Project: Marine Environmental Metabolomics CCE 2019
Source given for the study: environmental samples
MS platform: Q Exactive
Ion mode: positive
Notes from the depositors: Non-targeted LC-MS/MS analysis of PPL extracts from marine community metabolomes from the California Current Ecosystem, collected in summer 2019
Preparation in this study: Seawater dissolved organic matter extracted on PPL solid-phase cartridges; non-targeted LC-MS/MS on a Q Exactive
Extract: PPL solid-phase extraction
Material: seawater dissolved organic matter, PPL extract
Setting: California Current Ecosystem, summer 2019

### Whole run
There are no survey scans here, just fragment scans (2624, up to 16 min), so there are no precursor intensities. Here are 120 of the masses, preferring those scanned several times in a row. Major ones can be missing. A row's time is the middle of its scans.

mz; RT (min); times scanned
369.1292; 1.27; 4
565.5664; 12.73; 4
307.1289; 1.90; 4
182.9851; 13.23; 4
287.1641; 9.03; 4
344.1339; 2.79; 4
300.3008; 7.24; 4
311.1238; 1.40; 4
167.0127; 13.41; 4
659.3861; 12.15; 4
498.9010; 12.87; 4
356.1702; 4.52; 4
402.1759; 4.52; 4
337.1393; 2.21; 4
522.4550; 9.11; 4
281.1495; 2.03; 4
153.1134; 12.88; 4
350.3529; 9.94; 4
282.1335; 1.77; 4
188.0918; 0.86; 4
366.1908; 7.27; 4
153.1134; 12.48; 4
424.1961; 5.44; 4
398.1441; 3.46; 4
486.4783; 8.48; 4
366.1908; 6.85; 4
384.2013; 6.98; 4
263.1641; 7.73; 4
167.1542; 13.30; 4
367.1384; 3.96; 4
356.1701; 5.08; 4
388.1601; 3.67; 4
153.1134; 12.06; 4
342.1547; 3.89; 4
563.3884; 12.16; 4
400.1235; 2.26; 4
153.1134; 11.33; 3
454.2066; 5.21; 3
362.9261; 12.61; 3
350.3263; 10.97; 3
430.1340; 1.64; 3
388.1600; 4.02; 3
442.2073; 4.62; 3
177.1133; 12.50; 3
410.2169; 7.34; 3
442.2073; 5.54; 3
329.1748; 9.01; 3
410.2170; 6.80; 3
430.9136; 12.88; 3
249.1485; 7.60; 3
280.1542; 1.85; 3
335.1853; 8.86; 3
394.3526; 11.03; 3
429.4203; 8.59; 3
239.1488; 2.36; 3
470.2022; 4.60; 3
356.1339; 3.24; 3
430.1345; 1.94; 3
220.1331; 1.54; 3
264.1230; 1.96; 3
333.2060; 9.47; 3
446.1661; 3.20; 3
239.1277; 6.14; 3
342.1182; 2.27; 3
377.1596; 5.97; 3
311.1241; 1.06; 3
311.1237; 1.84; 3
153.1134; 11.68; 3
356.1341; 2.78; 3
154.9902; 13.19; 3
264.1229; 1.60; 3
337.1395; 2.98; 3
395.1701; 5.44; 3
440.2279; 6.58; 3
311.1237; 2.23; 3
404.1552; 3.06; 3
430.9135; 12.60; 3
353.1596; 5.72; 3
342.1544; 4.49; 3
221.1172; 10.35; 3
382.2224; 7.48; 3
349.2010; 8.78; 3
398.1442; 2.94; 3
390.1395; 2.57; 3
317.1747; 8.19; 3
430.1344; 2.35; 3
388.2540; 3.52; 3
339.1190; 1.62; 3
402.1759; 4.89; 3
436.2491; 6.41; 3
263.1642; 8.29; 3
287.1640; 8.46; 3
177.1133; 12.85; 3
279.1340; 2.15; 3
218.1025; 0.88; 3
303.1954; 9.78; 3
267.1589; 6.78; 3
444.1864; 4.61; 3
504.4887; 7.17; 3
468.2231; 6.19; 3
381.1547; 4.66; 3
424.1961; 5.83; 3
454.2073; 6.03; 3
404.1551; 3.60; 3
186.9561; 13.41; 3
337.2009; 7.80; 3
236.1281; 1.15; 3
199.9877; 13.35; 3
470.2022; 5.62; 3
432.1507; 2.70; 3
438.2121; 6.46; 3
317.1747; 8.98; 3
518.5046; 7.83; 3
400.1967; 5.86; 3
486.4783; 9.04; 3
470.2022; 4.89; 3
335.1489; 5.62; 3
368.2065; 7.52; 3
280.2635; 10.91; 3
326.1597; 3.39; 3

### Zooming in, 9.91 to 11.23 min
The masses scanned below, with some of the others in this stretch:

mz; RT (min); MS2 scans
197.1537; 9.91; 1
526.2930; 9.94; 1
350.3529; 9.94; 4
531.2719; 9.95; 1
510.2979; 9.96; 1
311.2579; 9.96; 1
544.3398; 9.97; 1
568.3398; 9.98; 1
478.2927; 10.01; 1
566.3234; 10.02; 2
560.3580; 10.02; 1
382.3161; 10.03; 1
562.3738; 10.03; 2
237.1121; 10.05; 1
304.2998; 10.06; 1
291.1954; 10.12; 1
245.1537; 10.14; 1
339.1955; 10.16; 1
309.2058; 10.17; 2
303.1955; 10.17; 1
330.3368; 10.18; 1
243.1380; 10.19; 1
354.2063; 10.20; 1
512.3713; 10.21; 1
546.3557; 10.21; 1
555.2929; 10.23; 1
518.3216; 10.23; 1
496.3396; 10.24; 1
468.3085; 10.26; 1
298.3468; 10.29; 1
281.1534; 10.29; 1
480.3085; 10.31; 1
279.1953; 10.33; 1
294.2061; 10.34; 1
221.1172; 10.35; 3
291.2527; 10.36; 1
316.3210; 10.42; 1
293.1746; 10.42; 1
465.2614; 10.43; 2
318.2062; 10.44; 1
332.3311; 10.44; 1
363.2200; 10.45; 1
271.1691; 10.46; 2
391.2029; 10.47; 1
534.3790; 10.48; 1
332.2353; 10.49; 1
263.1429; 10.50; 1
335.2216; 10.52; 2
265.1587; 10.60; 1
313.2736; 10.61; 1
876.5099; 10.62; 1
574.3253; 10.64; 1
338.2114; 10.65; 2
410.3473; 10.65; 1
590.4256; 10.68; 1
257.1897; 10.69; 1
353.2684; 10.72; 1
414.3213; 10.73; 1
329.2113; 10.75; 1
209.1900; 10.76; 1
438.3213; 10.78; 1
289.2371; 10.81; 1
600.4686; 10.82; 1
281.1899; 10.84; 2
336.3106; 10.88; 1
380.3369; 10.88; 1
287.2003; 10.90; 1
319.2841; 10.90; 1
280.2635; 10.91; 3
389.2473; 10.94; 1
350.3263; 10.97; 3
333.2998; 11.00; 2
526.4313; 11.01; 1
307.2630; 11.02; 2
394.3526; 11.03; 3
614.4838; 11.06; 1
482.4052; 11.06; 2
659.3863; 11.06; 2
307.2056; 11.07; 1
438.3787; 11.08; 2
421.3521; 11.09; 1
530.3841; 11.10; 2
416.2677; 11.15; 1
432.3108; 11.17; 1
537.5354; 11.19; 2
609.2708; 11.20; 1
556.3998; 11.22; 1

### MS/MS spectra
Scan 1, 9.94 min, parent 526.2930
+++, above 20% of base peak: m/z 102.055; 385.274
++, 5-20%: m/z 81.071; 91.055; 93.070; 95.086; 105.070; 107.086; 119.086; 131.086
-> Composition C27H45NO7P+; not identified further.
Assigned peaks: 385.274 C25H37O3+ | 131.086 C10H11+ | 119.086 C9H11+ | 107.086 C8H11+ | 105.070 C8H9+ | 102.055 C4H8NO2+ | 95.086 C7H11+ | 93.070 C7H9+ | 91.055 C7H7+ | 81.071 C6H9+

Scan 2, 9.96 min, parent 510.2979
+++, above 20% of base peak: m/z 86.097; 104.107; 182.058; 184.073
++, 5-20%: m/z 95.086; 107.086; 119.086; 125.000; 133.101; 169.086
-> Formula candidates: C27H45NO6P+, score 0.51. Top candidate: [M+H]+ of C27H44NO6P. If C27H45NO6P+: fragment formulas: 184.073 C5H15NO4P+, 182.058 C5H13NO4P+, 169.086 C9H13O3+, 125.000 C2H6O4P+, 119.086 C9H11+, 107.086 C8H11+, 104.107 C5H14NO+, 95.086 C7H11+, 86.097 C5H12N+.

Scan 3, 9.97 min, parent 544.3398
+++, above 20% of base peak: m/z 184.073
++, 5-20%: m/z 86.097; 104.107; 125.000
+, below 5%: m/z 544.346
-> LPC 20:4, C28H50NO7P, [M+H]+; lysophosphatidylcholine by its class-specific fragments.
Assigned peaks: 544.346 C28H51NO7P+ (precursor) | 184.073 C5H15NO4P+ | 125.000 C2H6O4P+ | 104.107 C5H14NO+ | 86.097 C5H12N+

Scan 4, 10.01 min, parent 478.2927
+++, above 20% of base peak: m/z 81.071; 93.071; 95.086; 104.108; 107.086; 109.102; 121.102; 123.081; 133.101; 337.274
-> Lipid: LPE 18:2 (C23H44NO7P, [M+H]+).
Assigned peaks: 337.274 C21H37O3+ | 123.081 C8H11O+ | 109.102 C8H13+ | 107.086 C8H11+ | 95.086 C7H11+ | 93.071 C7H9+ | 81.071 C6H9+

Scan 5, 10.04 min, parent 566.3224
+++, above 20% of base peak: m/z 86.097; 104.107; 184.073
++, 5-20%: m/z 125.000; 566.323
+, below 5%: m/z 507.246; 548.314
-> Comes out with scan 3, and together they fit one molecule, C28H50NO7P, as [M+H]+ there and [M+Na]+ here. That would make the ion C28H50NNaO7P+.
Assigned peaks: 566.323 C28H50NNaO7P+ (precursor) | 104.107 C5H14NO+ | 86.097 C5H12N+

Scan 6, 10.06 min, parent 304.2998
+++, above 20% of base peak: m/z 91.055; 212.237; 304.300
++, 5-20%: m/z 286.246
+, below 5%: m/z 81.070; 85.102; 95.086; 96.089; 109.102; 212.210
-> Benzododecinium, CCCCCCCCCCCC[N+](C)(C)Cc1ccccc1 or a close isomer (C21H38N, [M]+).
Assigned peaks: 304.300 C21H38N+ (precursor) | 212.237 C14H30N+ loss of C7H8 | 95.086 C7H11+ | 91.055 C7H7+ | 81.070 C6H9+

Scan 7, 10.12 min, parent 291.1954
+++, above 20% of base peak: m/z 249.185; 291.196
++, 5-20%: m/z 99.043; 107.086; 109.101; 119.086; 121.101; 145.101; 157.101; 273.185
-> Composition C18H27O3+; not identified further.
Assigned peaks: 291.196 C18H27O3+ (precursor) | 273.185 C18H25O2+ loss of H2O | 249.185 C16H25O2+ loss of C2H2O | 157.101 C12H13+ | 119.086 C9H11+ | 109.101 C8H13+ | 107.086 C8H11+ | 99.043 C5H7O2+

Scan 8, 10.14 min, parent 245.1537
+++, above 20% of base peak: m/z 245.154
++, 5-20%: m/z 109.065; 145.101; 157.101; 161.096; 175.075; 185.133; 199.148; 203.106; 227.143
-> Composition C16H21O2+; not identified further.
Assigned peaks: 245.154 C16H21O2+ (precursor) | 227.143 C16H19O+ loss of H2O | 203.106 C13H15O2+ loss of C3H6 | 199.148 C15H19+ loss of CH2O2 | 185.133 C14H17+ loss of C2H4O2 | 175.075 C11H11O2+ loss of C5H10 | 161.096 C11H13O+ loss of C5H8O | 157.101 C12H13+ loss of C4H8O2 | 109.065 C7H9O+

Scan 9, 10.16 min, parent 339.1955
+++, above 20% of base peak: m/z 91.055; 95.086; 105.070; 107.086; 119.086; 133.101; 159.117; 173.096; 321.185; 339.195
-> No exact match. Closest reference: Walleminone, C=C1CC(O)C(O)C(C)C(=O)CC2C1CC2(C)C ([M+H-H2O]+ 235.1693), shifted by +104.0262 (+C7H4O). Ion formula C22H27O3+. The link is tentative.
Assigned peaks: 339.195 C22H27O3+ (precursor) | 321.185 C22H25O2+ loss of H2O | 173.096 C12H13O+ | 159.117 C12H15+ | 119.086 C9H11+ | 107.086 C8H11+ | 105.070 C8H9+ | 95.086 C7H11+ | 91.055 C7H7+

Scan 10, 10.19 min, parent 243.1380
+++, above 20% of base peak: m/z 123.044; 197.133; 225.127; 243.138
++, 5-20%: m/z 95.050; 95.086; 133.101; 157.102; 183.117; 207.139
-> Composition C16H19O2+; not identified further.
Assigned peaks: 243.138 C16H19O2+ (precursor) | 225.127 C16H17O+ loss of H2O | 197.133 C15H17+ loss of CH2O2 | 183.117 C14H15+ loss of C2H4O2 | 157.102 C12H13+ loss of C4H6O2 | 123.044 C7H7O2+ | 95.086 C7H11+ | 95.050 C6H7O+

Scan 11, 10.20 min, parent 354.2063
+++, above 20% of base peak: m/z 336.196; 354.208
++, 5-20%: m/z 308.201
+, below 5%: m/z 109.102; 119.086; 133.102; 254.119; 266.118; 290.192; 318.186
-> Composition C22H28NO3+; not identified further.
Assigned peaks: 354.208 C22H28NO3+ (precursor) | 336.196 C22H26NO2+ loss of H2O | 318.186 C22H24NO+ loss of 2 H2O | 308.201 C21H26NO+ loss of CH2O2 | 290.192 C21H24N+ loss of CH2O2 + H2O | 266.118 C17H16NO2+ loss of C5H12O | 254.119 C16H16NO2+ | 119.086 C9H11+ | 109.102 C8H13+

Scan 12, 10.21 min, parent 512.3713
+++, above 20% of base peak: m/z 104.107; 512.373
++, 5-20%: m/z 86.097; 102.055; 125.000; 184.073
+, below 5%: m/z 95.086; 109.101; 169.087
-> Composition C25H55NO7P+; not identified further.
Assigned peaks: 512.373 C25H55NO7P+ (precursor) | 184.073 C5H15NO4P+ | 125.000 C2H6O4P+ | 104.107 C5H14NO+ | 102.055 C4H8NO2+ | 86.097 C5H12N+

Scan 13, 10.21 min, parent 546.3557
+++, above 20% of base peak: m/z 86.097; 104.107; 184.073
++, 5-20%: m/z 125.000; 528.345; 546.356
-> [M+H]+ of LPC 20:3, C28H52NO7P (rule-based lipid annotation).
Assigned peaks: 546.356 C28H53NO7P+ (precursor) | 528.345 C28H51NO6P+ loss of H2O | 184.073 C5H15NO4P+ | 125.000 C2H6O4P+ | 104.107 C5H14NO+ | 86.097 C5H12N+

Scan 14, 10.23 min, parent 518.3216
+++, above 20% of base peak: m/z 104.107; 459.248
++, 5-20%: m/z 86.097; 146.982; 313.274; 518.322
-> LPC 16:0, C24H50NO7P, [M+Na]+ (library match).
Assigned peaks: 518.322 C24H50NNaO7P+ (precursor) | 146.982 C2H5NaO4P+ | 104.107 C5H14NO+ | 86.097 C5H12N+

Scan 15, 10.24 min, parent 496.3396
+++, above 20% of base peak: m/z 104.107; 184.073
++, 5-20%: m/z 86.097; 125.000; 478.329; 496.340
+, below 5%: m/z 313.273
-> Comes out with scan 14, and the two masses fit one molecule, C24H50NO7P, as [M+Na]+ there and [M+H]+ here. LPC 16:0, C24H50NO7P, [M+H]+; lysophosphatidylcholine by its class-specific fragments.
Assigned peaks: 496.340 C24H51NO7P+ (precursor) | 184.073 C5H15NO4P+ | 125.000 C2H6O4P+ | 104.107 C5H14NO+ | 86.097 C5H12N+

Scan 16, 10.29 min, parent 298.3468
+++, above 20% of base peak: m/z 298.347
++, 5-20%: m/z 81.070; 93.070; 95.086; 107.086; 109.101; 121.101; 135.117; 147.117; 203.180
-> Tentative composition C20H44N+.

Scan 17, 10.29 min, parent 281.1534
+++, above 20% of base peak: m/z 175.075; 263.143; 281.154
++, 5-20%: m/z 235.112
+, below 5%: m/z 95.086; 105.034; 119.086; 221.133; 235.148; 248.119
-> C19H21O2+; most likely C19H20O2 as [M+H]+. No structure assigned.
Assigned peaks: 281.154 C19H21O2+ (precursor) | 263.143 C19H19O+ loss of H2O | 235.148 C18H19+ loss of CH2O2 | 235.112 C17H15O+ loss of C2H6O | 175.075 C11H11O2+ | 105.034 C7H5O+

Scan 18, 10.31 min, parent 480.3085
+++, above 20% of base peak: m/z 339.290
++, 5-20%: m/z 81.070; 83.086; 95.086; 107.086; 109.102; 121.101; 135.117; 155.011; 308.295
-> LPE 18:1, C23H46NO7P, [M+H]+; lysophosphatidylethanolamine by its class-specific fragments.
Assigned peaks: 339.290 C21H39O3+ | 308.295 C20H38NO+ | 155.011 C3H8O5P+ | 135.117 C10H15+ | 109.102 C8H13+ | 107.086 C8H11+ | 95.086 C7H11+ | 83.086 C6H11+ | 81.070 C6H9+

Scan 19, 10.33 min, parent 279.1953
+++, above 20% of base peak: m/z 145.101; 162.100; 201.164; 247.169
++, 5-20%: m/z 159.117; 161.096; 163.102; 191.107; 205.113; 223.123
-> Composition C17H27O3+; not identified further.
Assigned peaks: 247.169 C16H23O2+ loss of CH4O | 201.164 C15H21+ loss of C2H6O3 | 191.107 C12H15O2+ loss of C5H12O | 161.096 C11H13O+ | 159.117 C12H15+

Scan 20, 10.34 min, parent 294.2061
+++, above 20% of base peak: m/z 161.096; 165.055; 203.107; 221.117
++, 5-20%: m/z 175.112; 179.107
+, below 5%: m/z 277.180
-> Composition C17H28NO3+; not identified further. Likely class: Benzene and substituted derivatives.
Assigned peaks: 221.117 C13H17O3+ loss of C4H11N | 179.107 C11H15O2+ | 175.112 C12H15O+ | 165.055 C9H9O3+ | 161.096 C11H13O+

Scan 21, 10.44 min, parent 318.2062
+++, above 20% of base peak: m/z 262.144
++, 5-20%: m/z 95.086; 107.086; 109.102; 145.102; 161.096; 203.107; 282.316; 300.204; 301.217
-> Composition C19H28NO3+; not identified further.
Assigned peaks: 262.144 C15H20NO3+ loss of C4H8 | 203.107 C13H15O2+ | 161.096 C11H13O+ | 109.102 C8H13+ | 107.086 C8H11+ | 95.086 C7H11+

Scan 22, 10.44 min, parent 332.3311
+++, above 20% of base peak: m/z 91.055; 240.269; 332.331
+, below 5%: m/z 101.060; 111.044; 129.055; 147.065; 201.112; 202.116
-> Composition C23H42N+; not identified further.
Assigned peaks: 332.331 C23H42N+ (precursor) | 240.269 C16H34N+ loss of C7H8 | 91.055 C7H7+

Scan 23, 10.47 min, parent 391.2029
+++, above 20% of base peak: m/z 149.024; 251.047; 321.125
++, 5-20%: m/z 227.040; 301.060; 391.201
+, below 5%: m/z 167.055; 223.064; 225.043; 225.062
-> C22H32O4P+; most likely C22H31O4P as [M+H]+. No structure assigned.
Assigned peaks: 391.201 C22H32O4P+ (precursor) | 321.125 C17H22O4P+ loss of C5H10 | 251.047 C12H12O4P+

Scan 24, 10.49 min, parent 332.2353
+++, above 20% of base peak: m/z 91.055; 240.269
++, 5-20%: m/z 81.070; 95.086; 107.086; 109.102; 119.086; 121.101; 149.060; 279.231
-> Small ions: 119.086 C9H11+, 109.102 C8H13+, 107.086 C8H11+, 95.086 C7H11+, 91.055 C7H7+, 81.070 C6H9+.

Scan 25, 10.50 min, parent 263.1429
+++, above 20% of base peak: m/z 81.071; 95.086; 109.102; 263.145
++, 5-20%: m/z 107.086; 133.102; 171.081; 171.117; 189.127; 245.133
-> Tentative composition C19H19O+.
Assigned peaks: 263.145 C19H19O+ (precursor) | 245.133 C19H17+ loss of H2O | 171.117 C13H15+ loss of C6H4O | 171.081 C12H11O+ loss of C7H8 | 109.102 C8H13+ | 107.086 C8H11+ | 95.086 C7H11+ | 81.071 C6H9+

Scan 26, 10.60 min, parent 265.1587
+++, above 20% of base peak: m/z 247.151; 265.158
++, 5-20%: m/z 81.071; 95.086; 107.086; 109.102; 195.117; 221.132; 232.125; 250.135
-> Composition C19H21O+; not identified further.
Assigned peaks: 265.158 C19H21O+ (precursor) | 250.135 C18H18O+• | 232.125 C18H16+• | 221.132 C17H17+ loss of C2H4O | 195.117 C15H15+ loss of C4H6O | 109.102 C8H13+ | 107.086 C8H11+ | 95.086 C7H11+ | 81.071 C6H9+

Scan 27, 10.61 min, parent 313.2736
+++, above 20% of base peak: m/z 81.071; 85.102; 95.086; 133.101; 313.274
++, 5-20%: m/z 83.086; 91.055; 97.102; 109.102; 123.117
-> Composition C19H37O3+; not identified further.
Assigned peaks: 313.274 C19H37O3+ (precursor) | 123.117 C9H15+ | 109.102 C8H13+ | 97.102 C7H13+ | 95.086 C7H11+ | 91.055 C7H7+ | 85.102 C6H13+ | 83.086 C6H11+ | 81.071 C6H9+

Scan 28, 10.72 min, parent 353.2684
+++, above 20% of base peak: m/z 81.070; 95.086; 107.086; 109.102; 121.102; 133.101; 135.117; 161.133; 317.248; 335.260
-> C21H37O4+; most likely C21H36O4 as [M+H]+. No structure assigned.
Assigned peaks: 335.260 C21H35O3+ loss of H2O | 317.248 C21H33O2+ loss of 2 H2O | 161.133 C12H17+ | 135.117 C10H15+ | 109.102 C8H13+ | 107.086 C8H11+ | 95.086 C7H11+ | 81.070 C6H9+

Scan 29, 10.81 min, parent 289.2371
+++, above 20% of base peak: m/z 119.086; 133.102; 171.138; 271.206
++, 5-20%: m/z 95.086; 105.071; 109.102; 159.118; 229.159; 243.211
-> C16H33O4+; most likely C16H32O4 as [M+H]+. No structure assigned.
Assigned peaks: 171.138 C10H19O2+ | 119.086 C9H11+ | 109.102 C8H13+ | 105.071 C8H9+ | 95.086 C7H11+

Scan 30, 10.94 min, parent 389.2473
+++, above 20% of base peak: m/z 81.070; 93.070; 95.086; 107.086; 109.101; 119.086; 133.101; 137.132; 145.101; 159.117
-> Formula candidates: C27H33O2+, score 0.79. If C27H33O2+: fragment formulas: 159.117 C12H15+, 137.132 C10H17+, 119.086 C9H11+, 109.101 C8H13+, 107.086 C8H11+, 95.086 C7H11+, 93.070 C7H9+, 81.070 C6H9+.

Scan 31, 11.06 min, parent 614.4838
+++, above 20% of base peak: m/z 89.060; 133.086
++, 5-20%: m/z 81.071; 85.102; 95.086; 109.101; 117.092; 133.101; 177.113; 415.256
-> C31H68NO10+; most likely C31H64O10 as [M+NH4]+. No structure assigned.
Assigned peaks: 415.256 C18H39O10+ | 177.113 C8H17O4+ | 117.092 C6H13O2+ | 109.101 C8H13+ | 95.086 C7H11+ | 89.060 C4H9O2+ | 85.102 C6H13+ | 81.071 C6H9+
Chance of each structure for C31H64O10 [M+NH4]+: CCCCCCCCCCCCCOCCOCCOCCOCCOCCOCCOCCOCCOCCO: 0.17 | CC(C)CCCCCCCCCCOCCOCCOCCOCCOCCOCCOCCOCCOCCO: 0.07 | not listed: 0.76

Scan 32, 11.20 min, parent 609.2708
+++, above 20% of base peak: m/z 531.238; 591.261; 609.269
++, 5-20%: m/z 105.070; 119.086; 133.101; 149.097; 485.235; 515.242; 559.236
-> Formula candidates: C35H37N4O6+, score 0.41. Small ions: 149.097 C10H13O+, 119.086 C9H11+, 105.070 C8H9+.

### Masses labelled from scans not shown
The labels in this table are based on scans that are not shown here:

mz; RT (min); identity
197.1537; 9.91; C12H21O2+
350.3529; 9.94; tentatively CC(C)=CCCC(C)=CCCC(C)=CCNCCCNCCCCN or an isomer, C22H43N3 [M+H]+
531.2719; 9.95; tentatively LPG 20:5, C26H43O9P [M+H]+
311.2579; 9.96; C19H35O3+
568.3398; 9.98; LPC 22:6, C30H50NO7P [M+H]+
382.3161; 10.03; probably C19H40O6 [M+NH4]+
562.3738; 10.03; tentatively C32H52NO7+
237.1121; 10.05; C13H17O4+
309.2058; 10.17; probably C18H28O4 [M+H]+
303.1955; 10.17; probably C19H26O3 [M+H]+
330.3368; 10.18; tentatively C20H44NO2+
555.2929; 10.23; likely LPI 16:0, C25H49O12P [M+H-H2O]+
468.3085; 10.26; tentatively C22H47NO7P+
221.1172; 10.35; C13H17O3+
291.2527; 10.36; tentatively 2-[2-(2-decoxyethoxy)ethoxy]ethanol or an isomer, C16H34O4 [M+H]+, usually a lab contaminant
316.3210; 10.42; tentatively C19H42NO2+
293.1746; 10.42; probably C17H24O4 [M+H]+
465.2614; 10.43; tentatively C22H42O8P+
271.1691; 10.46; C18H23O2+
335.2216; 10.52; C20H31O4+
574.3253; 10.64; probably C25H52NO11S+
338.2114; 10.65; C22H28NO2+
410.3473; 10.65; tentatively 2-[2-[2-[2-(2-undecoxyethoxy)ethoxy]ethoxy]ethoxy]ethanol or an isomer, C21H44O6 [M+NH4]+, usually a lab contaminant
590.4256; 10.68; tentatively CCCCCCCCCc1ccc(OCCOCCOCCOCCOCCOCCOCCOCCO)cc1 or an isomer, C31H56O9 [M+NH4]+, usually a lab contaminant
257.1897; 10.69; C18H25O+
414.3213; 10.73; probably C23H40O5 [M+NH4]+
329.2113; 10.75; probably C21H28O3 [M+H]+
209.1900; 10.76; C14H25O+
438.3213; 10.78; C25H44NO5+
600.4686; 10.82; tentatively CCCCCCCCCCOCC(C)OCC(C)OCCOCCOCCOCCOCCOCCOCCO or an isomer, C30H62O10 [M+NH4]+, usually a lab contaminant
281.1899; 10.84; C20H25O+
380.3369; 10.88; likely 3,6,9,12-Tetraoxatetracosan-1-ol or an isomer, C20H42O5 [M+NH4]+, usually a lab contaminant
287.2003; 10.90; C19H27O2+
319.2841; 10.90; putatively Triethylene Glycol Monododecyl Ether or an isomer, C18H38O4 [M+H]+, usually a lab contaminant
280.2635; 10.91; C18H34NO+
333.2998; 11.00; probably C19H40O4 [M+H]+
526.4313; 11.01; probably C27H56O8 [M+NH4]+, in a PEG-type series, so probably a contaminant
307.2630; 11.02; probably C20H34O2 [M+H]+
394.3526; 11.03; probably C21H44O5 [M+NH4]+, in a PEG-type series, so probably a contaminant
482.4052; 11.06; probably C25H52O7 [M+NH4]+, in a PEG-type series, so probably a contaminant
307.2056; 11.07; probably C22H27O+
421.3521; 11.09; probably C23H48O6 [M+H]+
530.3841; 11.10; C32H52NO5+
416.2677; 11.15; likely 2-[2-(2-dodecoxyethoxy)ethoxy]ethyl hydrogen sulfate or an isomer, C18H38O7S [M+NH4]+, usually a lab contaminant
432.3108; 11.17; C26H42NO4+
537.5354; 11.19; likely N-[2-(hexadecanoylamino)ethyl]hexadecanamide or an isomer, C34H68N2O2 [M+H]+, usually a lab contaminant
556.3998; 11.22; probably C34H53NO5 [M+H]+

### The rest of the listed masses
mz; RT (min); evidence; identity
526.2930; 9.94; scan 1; C27H45NO7P+
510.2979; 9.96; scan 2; no label
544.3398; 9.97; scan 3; LPC 20:4, C28H50NO7P [M+H]+
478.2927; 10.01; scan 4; LPE 18:2, C23H44NO7P [M+H]+
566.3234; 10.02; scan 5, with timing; probably [M+Na]+ of the molecule that gives 544.3398 (LPC 20:4)
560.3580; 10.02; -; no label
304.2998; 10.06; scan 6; Benzododecinium or an isomer, C21H38N [M]+, usually a lab contaminant
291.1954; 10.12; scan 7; C18H27O3+
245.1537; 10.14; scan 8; C16H21O2+
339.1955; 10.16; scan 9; C22H27O3+
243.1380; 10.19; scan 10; C16H19O2+
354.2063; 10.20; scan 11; C22H28NO3+
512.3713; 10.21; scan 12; C25H55NO7P+
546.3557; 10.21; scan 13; LPC 20:3, C28H52NO7P [M+H]+
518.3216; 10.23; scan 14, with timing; probably [M+Na]+ of the molecule that gives 496.3396 (LPC 16:0)
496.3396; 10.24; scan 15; LPC 16:0, C24H50NO7P [M+H]+
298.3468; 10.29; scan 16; tentatively C20H44N+
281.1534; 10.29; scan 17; probably C19H20O2 [M+H]+
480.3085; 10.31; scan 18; LPE 18:1, C23H46NO7P [M+H]+
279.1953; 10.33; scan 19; C17H27O3+
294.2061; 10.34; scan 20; C17H28NO3+
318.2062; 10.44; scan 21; C19H28NO3+
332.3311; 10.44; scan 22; C23H42N+
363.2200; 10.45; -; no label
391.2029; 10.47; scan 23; probably C22H31O4P [M+H]+
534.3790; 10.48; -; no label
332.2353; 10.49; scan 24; no label
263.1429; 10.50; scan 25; tentatively C19H19O+
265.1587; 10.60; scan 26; C19H21O+
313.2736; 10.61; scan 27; C19H37O3+
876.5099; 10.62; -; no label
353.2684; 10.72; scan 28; probably C21H36O4 [M+H]+
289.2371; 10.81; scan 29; probably C16H32O4 [M+H]+
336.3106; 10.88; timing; probably [M+NH4]+ of the molecule that gives 319.2841 (putatively Triethylene Glycol Monododecyl Ether or an isomer), usually a lab contaminant
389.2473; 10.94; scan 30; no label
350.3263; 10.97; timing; probably [M+NH4]+ of the molecule that gives 333.2998 (C19H40O4)
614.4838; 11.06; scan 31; probably C31H64O10 [M+NH4]+, in a PEG-type series, so probably a contaminant
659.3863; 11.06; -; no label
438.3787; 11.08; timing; probably [M+NH4]+ of the molecule that gives 421.3521 (C23H48O6)
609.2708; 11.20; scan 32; no label

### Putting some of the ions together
- At 9.97 min, 2 masses probably come from one molecule, LPC 20:4 (C28H50NO7P): 544.3398 [M+H]+ and 566.3234 [M+Na]+.
- At 10.24 min, 2 masses probably come from one molecule, LPC 16:0 (C24H50NO7P): 496.3396 [M+H]+ and 518.3216 [M+Na]+.
- At 10.90 min, 2 masses probably come from one molecule, putatively Triethylene Glycol Monododecyl Ether or an isomer (C18H38O4), usually a lab contaminant: 319.2841 [M+H]+ and 336.3106 [M+NH4]+.
- At 11.00 min, 2 masses probably come from one molecule, C19H40O4: 333.2998 [M+H]+ and 350.3263 [M+NH4]+.
- At 11.09 min, 2 masses probably come from one molecule, C23H48O6: 421.3521 [M+H]+ and 438.3787 [M+NH4]+.